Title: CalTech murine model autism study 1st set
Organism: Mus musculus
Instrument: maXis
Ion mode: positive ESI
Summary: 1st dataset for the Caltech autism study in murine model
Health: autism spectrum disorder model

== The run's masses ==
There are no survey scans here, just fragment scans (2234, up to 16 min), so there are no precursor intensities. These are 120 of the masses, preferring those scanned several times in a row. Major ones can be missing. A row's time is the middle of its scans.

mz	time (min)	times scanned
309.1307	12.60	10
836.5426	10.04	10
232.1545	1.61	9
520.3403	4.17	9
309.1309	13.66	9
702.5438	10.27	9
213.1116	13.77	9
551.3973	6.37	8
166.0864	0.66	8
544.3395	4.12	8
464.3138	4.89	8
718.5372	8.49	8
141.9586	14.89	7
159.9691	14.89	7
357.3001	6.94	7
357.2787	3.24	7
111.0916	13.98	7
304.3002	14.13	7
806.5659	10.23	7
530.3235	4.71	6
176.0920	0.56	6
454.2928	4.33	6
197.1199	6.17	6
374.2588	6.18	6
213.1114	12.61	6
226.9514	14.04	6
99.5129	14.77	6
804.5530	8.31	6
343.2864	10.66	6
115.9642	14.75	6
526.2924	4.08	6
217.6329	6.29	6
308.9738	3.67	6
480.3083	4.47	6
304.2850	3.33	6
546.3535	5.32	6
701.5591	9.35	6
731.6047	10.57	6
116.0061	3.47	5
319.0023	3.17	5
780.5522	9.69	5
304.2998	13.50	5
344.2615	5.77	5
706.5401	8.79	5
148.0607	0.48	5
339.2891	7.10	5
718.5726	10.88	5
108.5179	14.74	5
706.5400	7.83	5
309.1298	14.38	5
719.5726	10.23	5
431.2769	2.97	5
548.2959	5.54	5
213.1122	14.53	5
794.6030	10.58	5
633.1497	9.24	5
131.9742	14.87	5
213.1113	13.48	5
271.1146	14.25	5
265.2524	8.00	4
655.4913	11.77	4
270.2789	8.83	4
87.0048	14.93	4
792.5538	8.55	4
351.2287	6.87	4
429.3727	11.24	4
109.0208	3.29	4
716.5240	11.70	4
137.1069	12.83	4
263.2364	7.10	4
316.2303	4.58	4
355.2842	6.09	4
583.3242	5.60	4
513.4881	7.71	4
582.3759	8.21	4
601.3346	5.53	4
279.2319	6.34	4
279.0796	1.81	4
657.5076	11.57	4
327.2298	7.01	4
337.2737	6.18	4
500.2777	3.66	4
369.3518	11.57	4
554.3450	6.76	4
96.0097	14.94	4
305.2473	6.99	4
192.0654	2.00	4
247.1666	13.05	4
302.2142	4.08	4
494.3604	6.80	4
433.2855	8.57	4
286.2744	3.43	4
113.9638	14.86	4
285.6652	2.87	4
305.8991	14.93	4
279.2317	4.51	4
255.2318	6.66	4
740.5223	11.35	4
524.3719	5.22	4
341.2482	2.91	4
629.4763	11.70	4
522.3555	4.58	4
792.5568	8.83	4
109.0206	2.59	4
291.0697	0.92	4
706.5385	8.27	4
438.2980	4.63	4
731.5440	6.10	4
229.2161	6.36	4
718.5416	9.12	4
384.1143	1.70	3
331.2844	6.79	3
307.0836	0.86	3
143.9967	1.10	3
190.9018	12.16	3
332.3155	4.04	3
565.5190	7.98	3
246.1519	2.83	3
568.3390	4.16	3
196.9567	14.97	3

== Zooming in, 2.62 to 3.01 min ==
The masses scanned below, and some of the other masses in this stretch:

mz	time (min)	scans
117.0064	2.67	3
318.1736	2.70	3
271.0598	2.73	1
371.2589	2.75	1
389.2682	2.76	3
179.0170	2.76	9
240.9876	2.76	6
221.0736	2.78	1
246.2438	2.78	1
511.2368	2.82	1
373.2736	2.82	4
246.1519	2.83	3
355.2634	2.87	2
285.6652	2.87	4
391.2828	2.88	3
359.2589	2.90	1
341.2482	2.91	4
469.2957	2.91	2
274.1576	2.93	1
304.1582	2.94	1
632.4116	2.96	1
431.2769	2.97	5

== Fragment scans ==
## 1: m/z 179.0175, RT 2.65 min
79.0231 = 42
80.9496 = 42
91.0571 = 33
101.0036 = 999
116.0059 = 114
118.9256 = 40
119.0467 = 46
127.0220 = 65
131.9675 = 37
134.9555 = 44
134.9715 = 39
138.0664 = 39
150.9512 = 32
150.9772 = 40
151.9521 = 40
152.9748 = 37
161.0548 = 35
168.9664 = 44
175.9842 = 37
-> Best ion formula, uncertain: C4H12NaO2S2+. This ion alone may not settle the call.
Peak formulas, by exact mass:
- m/z 134.9555 CH4NaO2S2+ (loss of C3H8)
- m/z 101.0036 C2H6NaOS+ (loss of C2H6OS)

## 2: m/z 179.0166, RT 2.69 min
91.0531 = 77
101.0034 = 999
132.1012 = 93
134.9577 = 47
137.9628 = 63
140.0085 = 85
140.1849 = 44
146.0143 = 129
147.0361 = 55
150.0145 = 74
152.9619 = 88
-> Best ion formula, uncertain: C4H12NaO2S2+. A better scan would help confirm this.
Peak formulas, by exact mass:
- m/z 101.0034 C2H6NaOS+ (loss of C2H6OS)

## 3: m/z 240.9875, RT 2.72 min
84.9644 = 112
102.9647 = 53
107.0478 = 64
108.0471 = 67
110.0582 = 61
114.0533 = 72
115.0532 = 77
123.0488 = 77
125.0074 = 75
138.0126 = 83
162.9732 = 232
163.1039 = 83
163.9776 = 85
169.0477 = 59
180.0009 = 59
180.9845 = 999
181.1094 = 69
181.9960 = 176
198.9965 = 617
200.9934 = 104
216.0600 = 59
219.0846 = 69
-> Best ion formula, uncertain: C7H7FN2NaOS2+.
Peak formulas, by exact mass:
- m/z 181.9960 C7H6N2S2+•
- m/z 180.9845 C5H3FN2NaOS+ (loss of C2H4S)

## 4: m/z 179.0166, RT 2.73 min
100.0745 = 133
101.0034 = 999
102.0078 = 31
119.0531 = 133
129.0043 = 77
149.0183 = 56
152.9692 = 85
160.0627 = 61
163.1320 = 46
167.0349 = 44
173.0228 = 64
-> Best ion formula, uncertain: C4H12NaO2S2+. A better scan would help confirm this.
Peak formulas, by exact mass:
- m/z 101.0034 C2H6NaOS+ (loss of C2H6OS)

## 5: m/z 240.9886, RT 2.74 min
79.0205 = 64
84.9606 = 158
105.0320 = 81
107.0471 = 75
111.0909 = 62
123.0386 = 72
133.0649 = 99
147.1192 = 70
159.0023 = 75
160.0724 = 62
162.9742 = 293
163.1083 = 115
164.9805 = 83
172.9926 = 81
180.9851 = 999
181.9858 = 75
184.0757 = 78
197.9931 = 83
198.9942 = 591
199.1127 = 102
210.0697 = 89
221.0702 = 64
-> Likely inorganic or metal-containing ion. A better scan would help confirm this.

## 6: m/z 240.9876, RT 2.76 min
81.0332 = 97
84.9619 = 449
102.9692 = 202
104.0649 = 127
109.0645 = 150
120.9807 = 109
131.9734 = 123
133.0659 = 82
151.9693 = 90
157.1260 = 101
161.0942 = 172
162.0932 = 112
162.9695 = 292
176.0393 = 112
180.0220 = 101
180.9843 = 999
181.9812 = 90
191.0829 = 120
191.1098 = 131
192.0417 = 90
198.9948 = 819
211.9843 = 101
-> Likely inorganic or metal-containing ion. A better scan would help confirm this.

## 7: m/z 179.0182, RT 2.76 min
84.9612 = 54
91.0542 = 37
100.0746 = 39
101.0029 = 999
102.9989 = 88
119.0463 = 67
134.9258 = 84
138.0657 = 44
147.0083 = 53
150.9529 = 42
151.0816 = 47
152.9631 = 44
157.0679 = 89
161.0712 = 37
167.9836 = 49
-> Best ion formula, uncertain: C4H12NaO2S2+. A better scan would help confirm this.
Peak formulas, by exact mass:
- m/z 101.0029 C2H6NaOS+ (loss of C2H6OS)

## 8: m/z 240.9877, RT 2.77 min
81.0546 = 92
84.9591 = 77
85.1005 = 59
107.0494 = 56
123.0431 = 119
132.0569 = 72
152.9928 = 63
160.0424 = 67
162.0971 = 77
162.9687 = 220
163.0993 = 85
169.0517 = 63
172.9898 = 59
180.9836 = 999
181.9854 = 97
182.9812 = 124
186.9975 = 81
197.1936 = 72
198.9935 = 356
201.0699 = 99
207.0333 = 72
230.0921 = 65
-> Likely inorganic or metal-containing ion. A better scan would help confirm this.

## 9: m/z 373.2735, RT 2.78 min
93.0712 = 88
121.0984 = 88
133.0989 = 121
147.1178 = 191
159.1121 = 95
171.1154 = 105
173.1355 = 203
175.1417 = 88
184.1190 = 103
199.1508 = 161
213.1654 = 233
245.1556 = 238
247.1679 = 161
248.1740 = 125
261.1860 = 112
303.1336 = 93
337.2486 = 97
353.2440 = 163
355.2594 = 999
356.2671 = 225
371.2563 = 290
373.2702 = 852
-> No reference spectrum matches. No formula scored well. Low-mass fragments fit 147.1178 C11H15+.

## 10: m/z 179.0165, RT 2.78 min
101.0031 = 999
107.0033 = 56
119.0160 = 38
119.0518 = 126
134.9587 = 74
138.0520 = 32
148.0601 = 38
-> Best ion formula, uncertain: C4H12NaO2S2+. This ion alone may not settle the call.
Peak formulas, by exact mass:
- m/z 101.0031 C2H6NaOS+ (loss of C2H6OS)

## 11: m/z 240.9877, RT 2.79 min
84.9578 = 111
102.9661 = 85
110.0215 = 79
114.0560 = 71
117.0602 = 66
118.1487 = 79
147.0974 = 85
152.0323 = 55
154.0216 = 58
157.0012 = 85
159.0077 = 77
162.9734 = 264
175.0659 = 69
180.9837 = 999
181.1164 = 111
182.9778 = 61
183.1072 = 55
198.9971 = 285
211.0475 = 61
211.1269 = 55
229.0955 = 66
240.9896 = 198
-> Likely inorganic or metal-containing ion. A better scan would help confirm this.

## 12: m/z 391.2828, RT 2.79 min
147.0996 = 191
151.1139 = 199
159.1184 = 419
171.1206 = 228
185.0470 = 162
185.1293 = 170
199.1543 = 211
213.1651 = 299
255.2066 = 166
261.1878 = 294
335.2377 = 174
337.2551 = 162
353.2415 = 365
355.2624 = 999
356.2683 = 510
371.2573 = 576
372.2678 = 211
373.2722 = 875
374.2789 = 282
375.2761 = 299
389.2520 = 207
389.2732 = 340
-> The ion is C24H39O4+.

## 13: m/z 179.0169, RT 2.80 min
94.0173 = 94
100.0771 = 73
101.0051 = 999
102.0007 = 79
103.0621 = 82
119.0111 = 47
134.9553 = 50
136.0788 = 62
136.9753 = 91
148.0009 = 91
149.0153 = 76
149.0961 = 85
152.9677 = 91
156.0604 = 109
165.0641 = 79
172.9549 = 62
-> Best ion formula, uncertain: C4H12NaO2S2+. A better scan would help confirm this. Much of the strong signal is not assigned to this ion.

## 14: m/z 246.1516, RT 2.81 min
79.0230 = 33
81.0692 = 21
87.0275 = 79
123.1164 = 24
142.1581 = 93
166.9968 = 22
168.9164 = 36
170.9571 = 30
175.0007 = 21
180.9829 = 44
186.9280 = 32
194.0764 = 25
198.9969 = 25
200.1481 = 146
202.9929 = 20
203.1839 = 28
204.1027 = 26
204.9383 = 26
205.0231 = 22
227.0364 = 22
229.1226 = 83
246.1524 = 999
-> The ion is C12H24NO2S+. A better scan would help confirm this.

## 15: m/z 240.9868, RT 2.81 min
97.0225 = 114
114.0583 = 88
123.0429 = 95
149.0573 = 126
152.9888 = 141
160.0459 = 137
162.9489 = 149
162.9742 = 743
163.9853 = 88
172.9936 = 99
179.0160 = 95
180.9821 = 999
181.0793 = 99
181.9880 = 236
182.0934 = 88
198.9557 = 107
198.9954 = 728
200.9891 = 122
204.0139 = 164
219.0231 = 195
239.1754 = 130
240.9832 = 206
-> Likely inorganic or metal-containing ion. A better scan would help confirm this.

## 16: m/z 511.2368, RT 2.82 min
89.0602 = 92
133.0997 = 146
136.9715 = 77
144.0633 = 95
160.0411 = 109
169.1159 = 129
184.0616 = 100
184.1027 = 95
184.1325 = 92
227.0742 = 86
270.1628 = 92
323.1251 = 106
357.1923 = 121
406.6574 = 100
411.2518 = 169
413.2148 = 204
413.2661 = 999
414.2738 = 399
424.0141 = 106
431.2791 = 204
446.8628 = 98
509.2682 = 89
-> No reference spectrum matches. No formula scored well. Neutral losses: SO3 to 431.2791. Low-mass fragments fit 89.0602 C4H9O2+.

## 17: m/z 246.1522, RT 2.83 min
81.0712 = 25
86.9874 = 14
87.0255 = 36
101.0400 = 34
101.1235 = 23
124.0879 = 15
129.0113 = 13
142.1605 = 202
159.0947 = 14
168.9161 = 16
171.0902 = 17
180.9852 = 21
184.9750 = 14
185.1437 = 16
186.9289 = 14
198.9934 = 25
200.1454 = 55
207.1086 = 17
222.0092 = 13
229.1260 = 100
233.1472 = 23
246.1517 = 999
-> The ion is C12H24NO2S+. A better scan would help confirm this.

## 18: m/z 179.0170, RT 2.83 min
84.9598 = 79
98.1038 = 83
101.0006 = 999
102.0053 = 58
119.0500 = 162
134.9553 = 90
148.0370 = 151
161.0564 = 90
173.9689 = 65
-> Best ion formula, uncertain: C4H12NaO2S2+. The call may need more than this one scan. Much of the strong signal is not assigned to this ion.

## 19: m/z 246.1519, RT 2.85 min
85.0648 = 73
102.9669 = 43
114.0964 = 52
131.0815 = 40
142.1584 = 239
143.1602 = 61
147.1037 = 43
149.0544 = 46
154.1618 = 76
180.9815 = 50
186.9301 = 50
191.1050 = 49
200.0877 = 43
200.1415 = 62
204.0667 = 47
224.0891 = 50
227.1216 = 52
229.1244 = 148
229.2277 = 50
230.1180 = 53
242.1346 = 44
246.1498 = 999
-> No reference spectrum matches. No formula scored well. Low-mass fragments fit 142.1584 C9H20N+.

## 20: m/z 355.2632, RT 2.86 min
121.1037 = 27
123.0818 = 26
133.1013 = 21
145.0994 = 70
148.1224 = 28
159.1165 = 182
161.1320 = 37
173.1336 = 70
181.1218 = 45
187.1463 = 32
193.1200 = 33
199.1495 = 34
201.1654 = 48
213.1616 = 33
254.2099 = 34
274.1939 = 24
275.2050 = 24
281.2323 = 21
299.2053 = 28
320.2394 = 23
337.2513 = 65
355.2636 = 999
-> The ion is C24H35O2+. May be an in-source fragment.

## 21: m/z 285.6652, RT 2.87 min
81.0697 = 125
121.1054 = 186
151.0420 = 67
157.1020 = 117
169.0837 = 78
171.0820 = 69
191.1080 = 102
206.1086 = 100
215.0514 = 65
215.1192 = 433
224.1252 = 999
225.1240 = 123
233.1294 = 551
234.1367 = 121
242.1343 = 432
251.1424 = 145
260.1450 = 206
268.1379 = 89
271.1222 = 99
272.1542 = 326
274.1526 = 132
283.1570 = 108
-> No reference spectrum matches. No formula scored well. Low-mass fragments fit 81.0697 C6H9+.

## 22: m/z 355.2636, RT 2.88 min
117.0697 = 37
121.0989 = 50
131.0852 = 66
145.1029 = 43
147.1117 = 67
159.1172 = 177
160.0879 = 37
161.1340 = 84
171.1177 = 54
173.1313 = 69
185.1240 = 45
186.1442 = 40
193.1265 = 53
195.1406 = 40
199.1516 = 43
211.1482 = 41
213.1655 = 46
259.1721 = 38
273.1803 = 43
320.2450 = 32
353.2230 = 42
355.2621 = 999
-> The ion is C24H35O2+. May be an in-source fragment.

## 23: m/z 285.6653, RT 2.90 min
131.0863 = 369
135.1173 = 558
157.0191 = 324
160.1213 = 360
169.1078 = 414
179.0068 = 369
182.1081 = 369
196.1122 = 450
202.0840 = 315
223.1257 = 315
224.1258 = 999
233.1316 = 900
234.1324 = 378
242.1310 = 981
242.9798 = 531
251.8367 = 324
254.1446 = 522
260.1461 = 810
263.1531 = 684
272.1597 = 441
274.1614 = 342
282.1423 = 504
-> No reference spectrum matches. No formula scored well.

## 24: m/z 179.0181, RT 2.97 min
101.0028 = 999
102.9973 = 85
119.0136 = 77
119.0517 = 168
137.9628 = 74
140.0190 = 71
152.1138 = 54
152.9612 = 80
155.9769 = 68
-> Best ion formula, uncertain: C4H12NaO2S2+. A better scan would help confirm this.
Peak formulas, by exact mass:
- m/z 101.0028 C2H6NaOS+ (loss of C2H6OS)

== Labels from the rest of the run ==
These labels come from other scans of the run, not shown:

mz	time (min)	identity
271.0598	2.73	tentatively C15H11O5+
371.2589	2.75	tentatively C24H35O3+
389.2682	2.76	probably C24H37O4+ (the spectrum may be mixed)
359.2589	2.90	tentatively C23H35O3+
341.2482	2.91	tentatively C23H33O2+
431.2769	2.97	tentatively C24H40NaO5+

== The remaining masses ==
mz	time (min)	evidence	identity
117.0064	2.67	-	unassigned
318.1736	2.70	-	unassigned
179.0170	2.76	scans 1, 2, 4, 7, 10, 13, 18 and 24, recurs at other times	tentatively C4H12NaO2S2+ (perhaps background, or a peak's tail)
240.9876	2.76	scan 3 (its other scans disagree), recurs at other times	tentatively C7H7FN2NaOS2+ (perhaps background, or a peak's tail)
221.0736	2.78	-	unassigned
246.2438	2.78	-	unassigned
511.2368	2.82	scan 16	unassigned
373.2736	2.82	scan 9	unassigned
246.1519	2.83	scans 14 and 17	probably C12H24NO2S+
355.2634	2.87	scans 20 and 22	probably C24H35O2+
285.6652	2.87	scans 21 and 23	unassigned
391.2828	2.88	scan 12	probably C24H39O4+
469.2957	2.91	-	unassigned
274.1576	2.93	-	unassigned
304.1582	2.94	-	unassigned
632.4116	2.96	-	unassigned